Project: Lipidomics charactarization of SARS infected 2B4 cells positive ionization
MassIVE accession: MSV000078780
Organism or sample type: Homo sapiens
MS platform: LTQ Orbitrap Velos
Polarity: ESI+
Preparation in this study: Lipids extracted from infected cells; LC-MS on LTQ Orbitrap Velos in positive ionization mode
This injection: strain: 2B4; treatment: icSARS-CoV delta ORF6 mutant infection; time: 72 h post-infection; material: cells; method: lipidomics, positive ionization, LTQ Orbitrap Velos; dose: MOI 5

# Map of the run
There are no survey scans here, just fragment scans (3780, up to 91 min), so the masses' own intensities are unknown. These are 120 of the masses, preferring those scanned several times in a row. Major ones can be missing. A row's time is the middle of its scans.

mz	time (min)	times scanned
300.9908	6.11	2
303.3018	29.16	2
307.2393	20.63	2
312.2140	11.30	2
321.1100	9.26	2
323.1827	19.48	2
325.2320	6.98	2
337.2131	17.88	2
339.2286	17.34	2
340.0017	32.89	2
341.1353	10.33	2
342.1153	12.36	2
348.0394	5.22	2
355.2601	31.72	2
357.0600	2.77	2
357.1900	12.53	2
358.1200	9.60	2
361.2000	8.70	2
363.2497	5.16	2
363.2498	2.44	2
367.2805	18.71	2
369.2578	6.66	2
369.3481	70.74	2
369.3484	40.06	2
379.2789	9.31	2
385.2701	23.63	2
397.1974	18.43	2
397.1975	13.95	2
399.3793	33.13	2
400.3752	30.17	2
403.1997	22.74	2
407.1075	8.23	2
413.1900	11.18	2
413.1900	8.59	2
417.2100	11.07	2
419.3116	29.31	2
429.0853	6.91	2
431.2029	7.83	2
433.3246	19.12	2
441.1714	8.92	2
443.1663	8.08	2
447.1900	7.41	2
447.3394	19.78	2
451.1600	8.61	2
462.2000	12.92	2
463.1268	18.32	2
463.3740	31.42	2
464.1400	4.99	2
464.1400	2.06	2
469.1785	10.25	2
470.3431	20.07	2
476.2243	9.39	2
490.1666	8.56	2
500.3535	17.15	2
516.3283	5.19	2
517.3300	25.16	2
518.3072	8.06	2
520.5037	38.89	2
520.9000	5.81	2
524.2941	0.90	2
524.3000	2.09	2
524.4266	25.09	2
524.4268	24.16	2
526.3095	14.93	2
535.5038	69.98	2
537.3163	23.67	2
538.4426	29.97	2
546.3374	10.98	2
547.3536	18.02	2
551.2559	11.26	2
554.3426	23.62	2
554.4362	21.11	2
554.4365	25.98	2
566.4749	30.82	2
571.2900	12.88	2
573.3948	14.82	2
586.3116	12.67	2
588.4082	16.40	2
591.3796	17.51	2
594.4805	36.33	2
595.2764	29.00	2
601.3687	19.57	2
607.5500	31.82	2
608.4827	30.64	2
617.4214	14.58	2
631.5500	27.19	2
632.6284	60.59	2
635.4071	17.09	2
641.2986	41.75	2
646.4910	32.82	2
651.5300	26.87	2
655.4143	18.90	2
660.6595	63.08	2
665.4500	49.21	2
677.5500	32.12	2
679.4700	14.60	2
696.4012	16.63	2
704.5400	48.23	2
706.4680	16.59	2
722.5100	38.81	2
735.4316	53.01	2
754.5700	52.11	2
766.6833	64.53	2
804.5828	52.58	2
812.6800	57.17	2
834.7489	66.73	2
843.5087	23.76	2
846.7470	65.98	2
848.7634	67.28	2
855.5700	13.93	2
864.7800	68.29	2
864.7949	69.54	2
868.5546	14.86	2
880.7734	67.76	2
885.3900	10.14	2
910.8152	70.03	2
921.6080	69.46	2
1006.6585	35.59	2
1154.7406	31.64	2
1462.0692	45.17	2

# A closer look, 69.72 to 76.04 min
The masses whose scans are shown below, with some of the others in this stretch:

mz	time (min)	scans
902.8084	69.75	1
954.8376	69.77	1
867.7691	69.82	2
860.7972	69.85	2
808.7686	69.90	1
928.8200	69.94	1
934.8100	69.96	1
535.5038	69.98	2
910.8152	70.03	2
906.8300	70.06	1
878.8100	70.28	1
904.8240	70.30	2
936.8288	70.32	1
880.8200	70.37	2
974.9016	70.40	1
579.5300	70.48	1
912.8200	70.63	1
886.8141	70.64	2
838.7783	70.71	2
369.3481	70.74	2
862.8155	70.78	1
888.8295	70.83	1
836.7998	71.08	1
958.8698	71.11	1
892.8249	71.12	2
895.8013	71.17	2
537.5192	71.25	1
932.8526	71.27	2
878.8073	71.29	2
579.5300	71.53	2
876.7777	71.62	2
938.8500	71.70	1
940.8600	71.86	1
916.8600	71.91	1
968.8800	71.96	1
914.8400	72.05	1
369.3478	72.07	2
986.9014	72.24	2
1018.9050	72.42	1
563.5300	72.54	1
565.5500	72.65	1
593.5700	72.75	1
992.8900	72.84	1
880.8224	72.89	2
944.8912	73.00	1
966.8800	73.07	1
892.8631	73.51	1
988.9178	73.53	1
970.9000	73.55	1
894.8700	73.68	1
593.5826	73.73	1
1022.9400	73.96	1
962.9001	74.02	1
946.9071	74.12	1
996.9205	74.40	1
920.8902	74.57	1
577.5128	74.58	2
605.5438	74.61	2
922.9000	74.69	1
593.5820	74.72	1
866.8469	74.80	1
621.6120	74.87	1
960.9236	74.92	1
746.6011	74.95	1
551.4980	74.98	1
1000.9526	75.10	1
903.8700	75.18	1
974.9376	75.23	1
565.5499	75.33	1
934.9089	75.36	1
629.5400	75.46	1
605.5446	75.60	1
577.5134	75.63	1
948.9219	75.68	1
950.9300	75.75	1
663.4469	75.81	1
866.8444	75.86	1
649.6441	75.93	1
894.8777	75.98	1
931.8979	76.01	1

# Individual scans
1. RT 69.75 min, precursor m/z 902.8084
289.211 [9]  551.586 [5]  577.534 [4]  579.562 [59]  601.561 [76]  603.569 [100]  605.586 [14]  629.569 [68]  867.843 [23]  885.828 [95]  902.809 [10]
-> Tentative composition C57H108NO6+.

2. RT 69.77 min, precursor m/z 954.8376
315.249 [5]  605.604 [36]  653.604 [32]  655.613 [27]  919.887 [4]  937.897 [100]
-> The ion is C61H112NO6+. A better scan would help confirm this. Much of the strong signal is not assigned to this ion.

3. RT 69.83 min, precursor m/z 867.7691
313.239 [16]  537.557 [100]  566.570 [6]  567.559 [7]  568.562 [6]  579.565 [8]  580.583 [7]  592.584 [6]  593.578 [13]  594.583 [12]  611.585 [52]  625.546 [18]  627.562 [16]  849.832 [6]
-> Tentative composition C57H103O5+. A better scan would help confirm this.

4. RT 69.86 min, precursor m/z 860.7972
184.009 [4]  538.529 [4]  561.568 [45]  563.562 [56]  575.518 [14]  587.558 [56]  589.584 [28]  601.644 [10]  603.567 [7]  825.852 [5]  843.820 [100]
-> Tentative composition C55H106NO5+. A better scan would help confirm this.

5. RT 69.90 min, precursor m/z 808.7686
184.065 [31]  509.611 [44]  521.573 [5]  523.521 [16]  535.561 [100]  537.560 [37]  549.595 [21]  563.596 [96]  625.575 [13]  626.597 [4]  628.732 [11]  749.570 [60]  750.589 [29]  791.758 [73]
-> Tentative composition C51H102NO5+.

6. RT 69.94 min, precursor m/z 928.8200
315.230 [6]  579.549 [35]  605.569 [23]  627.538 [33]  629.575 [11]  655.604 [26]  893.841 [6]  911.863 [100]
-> Tentative composition C57H111NNaO6+. This ion alone may not settle the call.

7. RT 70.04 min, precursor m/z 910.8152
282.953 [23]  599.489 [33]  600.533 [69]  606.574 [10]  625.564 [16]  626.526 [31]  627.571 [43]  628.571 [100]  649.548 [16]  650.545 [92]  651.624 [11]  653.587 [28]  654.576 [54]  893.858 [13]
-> Tentative composition C59H108NO5+. A better scan would help confirm this.

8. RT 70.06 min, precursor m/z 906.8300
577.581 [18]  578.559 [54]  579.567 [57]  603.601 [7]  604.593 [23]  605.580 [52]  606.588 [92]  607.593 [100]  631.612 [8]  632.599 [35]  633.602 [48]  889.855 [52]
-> Tentative composition C57H110NO6+. What was isolated is the M+2 isotope of that ion. Estimated probability 0.81.

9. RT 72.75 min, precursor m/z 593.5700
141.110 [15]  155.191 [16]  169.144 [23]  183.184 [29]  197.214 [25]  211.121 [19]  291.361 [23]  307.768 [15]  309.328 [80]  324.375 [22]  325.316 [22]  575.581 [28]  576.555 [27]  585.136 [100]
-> Unassigned.

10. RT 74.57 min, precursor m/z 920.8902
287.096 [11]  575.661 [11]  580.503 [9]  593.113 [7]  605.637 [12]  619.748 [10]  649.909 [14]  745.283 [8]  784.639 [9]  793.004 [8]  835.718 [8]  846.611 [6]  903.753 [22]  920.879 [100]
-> Tentative composition C59H118NO5+. A better scan would help confirm this.

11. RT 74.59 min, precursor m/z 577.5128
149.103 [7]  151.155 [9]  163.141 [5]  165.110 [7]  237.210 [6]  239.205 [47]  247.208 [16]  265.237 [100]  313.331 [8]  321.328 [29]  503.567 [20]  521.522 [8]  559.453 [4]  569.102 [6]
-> The ion is C37H69O4+. A better scan would help confirm this.

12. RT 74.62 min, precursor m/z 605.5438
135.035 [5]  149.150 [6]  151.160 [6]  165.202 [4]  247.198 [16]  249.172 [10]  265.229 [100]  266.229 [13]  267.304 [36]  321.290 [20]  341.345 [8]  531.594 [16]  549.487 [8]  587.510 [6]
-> Tentative composition C39H73O4+. A better scan would help confirm this.

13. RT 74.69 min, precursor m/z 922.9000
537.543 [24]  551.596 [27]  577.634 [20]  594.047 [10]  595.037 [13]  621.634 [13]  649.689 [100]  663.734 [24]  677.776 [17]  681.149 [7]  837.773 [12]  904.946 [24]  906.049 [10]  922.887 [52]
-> Tentative composition C59H118NO5+. What was isolated is the M+2 isotope of that ion.

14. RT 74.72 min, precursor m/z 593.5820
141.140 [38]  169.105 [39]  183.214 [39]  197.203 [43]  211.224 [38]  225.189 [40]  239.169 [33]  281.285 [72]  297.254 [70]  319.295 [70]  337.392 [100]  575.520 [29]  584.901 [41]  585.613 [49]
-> Tentative composition C39H77O3+. A better scan would help confirm this. Much of the strong signal is not assigned to this ion.

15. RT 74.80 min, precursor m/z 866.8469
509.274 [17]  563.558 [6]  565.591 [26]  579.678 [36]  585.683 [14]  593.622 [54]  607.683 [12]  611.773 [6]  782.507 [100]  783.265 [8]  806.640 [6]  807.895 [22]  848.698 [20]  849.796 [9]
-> Tentative composition C55H112NO5+. A better scan would help confirm this.

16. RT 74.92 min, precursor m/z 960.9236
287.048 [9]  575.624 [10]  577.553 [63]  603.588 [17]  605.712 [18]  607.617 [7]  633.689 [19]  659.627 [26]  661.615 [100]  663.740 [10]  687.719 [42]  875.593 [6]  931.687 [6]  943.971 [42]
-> Tentative composition C62H122NO5+.

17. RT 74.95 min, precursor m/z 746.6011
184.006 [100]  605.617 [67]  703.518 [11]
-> Formula candidates: C42H85NO7P+, score 0.25.

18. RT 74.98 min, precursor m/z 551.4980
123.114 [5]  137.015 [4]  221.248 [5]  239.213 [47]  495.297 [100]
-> The ion is C35H67O4+. A better scan would help confirm this.

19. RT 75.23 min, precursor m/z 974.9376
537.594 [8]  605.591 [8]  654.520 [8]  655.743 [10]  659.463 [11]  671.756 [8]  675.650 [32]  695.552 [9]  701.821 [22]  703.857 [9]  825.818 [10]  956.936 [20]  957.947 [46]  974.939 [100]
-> Tentative composition C63H124NO5+.

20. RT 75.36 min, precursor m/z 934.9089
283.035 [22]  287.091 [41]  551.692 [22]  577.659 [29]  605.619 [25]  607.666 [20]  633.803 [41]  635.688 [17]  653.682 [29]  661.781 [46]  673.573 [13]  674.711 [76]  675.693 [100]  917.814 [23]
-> Tentative composition C60H120NO5+.

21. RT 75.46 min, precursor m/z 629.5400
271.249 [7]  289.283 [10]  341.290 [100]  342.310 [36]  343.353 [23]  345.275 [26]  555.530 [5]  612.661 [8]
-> Formula candidates: C36H73N2O6+, score 0.16.

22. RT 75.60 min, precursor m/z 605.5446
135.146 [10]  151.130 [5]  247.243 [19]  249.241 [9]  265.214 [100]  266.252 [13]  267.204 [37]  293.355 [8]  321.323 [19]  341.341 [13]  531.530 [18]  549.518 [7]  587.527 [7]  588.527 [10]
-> Tentative composition C39H73O4+.

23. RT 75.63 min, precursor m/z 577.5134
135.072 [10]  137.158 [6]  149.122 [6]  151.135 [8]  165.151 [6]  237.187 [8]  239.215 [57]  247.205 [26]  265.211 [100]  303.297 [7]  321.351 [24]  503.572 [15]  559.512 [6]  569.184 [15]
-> Tentative composition C37H69O4+. A better scan would help confirm this.

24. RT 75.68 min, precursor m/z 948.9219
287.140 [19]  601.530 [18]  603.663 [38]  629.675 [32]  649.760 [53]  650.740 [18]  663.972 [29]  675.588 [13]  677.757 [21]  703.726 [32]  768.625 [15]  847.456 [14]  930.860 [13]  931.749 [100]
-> Tentative composition C61H122NO5+. A better scan would help confirm this.

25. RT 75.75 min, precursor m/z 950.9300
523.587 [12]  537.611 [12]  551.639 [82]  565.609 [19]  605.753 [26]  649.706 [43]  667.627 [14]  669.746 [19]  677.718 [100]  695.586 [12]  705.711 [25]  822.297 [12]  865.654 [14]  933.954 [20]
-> Tentative composition C61H122NO5+. What was isolated is the M+2 isotope of that ion.

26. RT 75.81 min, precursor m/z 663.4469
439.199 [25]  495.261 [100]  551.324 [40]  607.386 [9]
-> [M+H]+ of C42H63O4P; probably Tris(2,4-di-tert-butylphenyl)phosphate, CC(C)(C)c1ccc(OP(=O)(Oc2ccc(C(C)(C)C)cc2C(C)(C)C)Oc2ccc(C(C)(C)C)cc2C(C)(C)C)c(C(C)(C)C)c1 or a near isomer. Estimated probability 0.75. Class: Organic phosphoric acids and derivatives.
Ranked candidates for C42H63O4P [M+H]+: Tris(2,4-di-tert-butylphenyl)phosphate, CC(C)(C)c1ccc(OP(=O)(Oc2ccc(C(C)(C)C)cc2C(C)(C)C)Oc2ccc(C(C)(C)C)cc2C(C)(C)C)c(C(C)(C)C)c1, p=43% | tris(3,5-ditert-butylphenyl) phosphate, CC(C)(C)c1cc(OP(=O)(Oc2cc(C(C)(C)C)cc(C(C)(C)C)c2)Oc2cc(C(C)(C)C)cc(C(C)(C)C)c2)cc(C(C)(C)C)c1, p=4% | other, p=53%
Assigned peaks: 439.199 C26H32O4P+ | 495.261 C30H40O4P+ | 551.324 C34H48O4P+ | 607.386 C38H56O4P+ (loss of C4H8)

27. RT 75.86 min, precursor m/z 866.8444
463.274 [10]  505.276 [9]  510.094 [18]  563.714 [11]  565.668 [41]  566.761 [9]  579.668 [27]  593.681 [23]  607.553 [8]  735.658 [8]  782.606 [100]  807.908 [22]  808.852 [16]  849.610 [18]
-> Tentative composition C55H112NO5+. A better scan would help confirm this.

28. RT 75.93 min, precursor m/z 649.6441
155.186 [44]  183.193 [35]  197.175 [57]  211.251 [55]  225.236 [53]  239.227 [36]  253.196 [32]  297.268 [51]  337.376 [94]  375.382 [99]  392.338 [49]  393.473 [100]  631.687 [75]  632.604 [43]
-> Tentative composition C43H85O3+. A better scan would help confirm this. Much of the strong signal is not assigned to this ion.

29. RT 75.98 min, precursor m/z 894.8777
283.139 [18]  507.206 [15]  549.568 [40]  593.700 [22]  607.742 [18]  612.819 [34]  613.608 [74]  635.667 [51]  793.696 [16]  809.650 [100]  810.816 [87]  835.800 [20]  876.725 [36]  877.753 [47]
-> Tentative composition C57H116NO5+.

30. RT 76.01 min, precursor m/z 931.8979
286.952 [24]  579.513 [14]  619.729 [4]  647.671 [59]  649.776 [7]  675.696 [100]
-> Tentative composition C61H119O5+.
Assigned peaks: 675.696 C46H91O2+

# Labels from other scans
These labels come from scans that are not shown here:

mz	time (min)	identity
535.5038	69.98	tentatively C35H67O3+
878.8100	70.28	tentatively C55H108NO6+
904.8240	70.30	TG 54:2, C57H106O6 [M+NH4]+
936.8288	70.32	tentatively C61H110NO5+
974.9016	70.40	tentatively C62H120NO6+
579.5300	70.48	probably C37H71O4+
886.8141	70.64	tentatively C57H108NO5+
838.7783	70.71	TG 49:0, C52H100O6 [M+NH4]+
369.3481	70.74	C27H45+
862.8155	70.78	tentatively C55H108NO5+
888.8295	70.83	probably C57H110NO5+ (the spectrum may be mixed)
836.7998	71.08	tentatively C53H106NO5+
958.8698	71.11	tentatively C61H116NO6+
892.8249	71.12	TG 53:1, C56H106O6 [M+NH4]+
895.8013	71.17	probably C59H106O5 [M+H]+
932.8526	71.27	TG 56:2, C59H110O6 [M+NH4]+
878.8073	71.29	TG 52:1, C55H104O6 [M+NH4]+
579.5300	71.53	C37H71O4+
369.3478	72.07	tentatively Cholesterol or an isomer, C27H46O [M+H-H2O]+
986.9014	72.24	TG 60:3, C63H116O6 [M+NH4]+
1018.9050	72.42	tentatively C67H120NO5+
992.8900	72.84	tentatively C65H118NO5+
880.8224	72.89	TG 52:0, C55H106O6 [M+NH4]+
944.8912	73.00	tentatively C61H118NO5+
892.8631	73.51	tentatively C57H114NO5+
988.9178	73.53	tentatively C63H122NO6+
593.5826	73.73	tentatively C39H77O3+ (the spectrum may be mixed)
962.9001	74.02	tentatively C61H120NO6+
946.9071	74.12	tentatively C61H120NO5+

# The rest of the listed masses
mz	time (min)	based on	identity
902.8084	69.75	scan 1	tentatively C57H108NO6+
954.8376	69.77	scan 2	probably C61H112NO6+ (the spectrum may be mixed)
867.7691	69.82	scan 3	tentatively C57H103O5+
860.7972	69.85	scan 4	tentatively C55H106NO5+
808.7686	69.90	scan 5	tentatively C51H102NO5+
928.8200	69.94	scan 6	tentatively C57H111NNaO6+
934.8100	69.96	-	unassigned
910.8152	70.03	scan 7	tentatively C59H108NO5+
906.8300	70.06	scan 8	perhaps an isotope peak of C57H110NO6+
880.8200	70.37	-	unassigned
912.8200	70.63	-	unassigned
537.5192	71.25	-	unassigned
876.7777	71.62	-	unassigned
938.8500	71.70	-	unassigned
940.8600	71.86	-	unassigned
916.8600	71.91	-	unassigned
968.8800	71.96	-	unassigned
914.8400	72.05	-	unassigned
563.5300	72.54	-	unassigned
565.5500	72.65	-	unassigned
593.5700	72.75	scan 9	unassigned
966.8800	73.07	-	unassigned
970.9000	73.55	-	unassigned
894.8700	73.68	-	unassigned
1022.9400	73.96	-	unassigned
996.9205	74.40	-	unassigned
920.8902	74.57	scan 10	tentatively C59H118NO5+
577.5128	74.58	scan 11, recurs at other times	probably C37H69O4+ (perhaps background, or a peak's tail)
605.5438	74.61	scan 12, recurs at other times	tentatively C39H73O4+ (perhaps background, or a peak's tail)
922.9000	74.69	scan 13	perhaps an isotope peak of C59H118NO5+
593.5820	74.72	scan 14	tentatively C39H77O3+ (the spectrum may be mixed)
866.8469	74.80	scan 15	tentatively C55H112NO5+
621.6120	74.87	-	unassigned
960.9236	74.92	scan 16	tentatively C62H122NO5+
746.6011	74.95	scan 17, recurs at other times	unassigned (perhaps background, or a peak's tail)
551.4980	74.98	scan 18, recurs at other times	probably C35H67O4+ (perhaps background, or a peak's tail)
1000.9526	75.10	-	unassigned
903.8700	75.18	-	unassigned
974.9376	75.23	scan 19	tentatively C63H124NO5+
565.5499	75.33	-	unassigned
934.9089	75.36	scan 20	tentatively C60H120NO5+
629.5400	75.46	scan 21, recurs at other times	unassigned (perhaps background, or a peak's tail)
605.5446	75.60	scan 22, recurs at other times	tentatively C39H73O4+ (perhaps background, or a peak's tail)
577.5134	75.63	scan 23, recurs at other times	tentatively C37H69O4+ (perhaps background, or a peak's tail)
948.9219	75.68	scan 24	tentatively C61H122NO5+
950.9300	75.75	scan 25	perhaps an isotope peak of C61H122NO5+
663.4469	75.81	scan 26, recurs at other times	likely Tris(2,4-di-tert-butylphenyl)phosphate or an isomer, C42H63O4P [M+H]+, usually a lab contaminant (perhaps background, or a peak's tail)
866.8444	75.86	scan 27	tentatively C55H112NO5+
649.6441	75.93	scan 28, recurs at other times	tentatively C43H85O3+ (the spectrum may be mixed) (perhaps background, or a peak's tail)
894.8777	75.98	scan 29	tentatively C57H116NO5+
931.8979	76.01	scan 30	tentatively C61H119O5+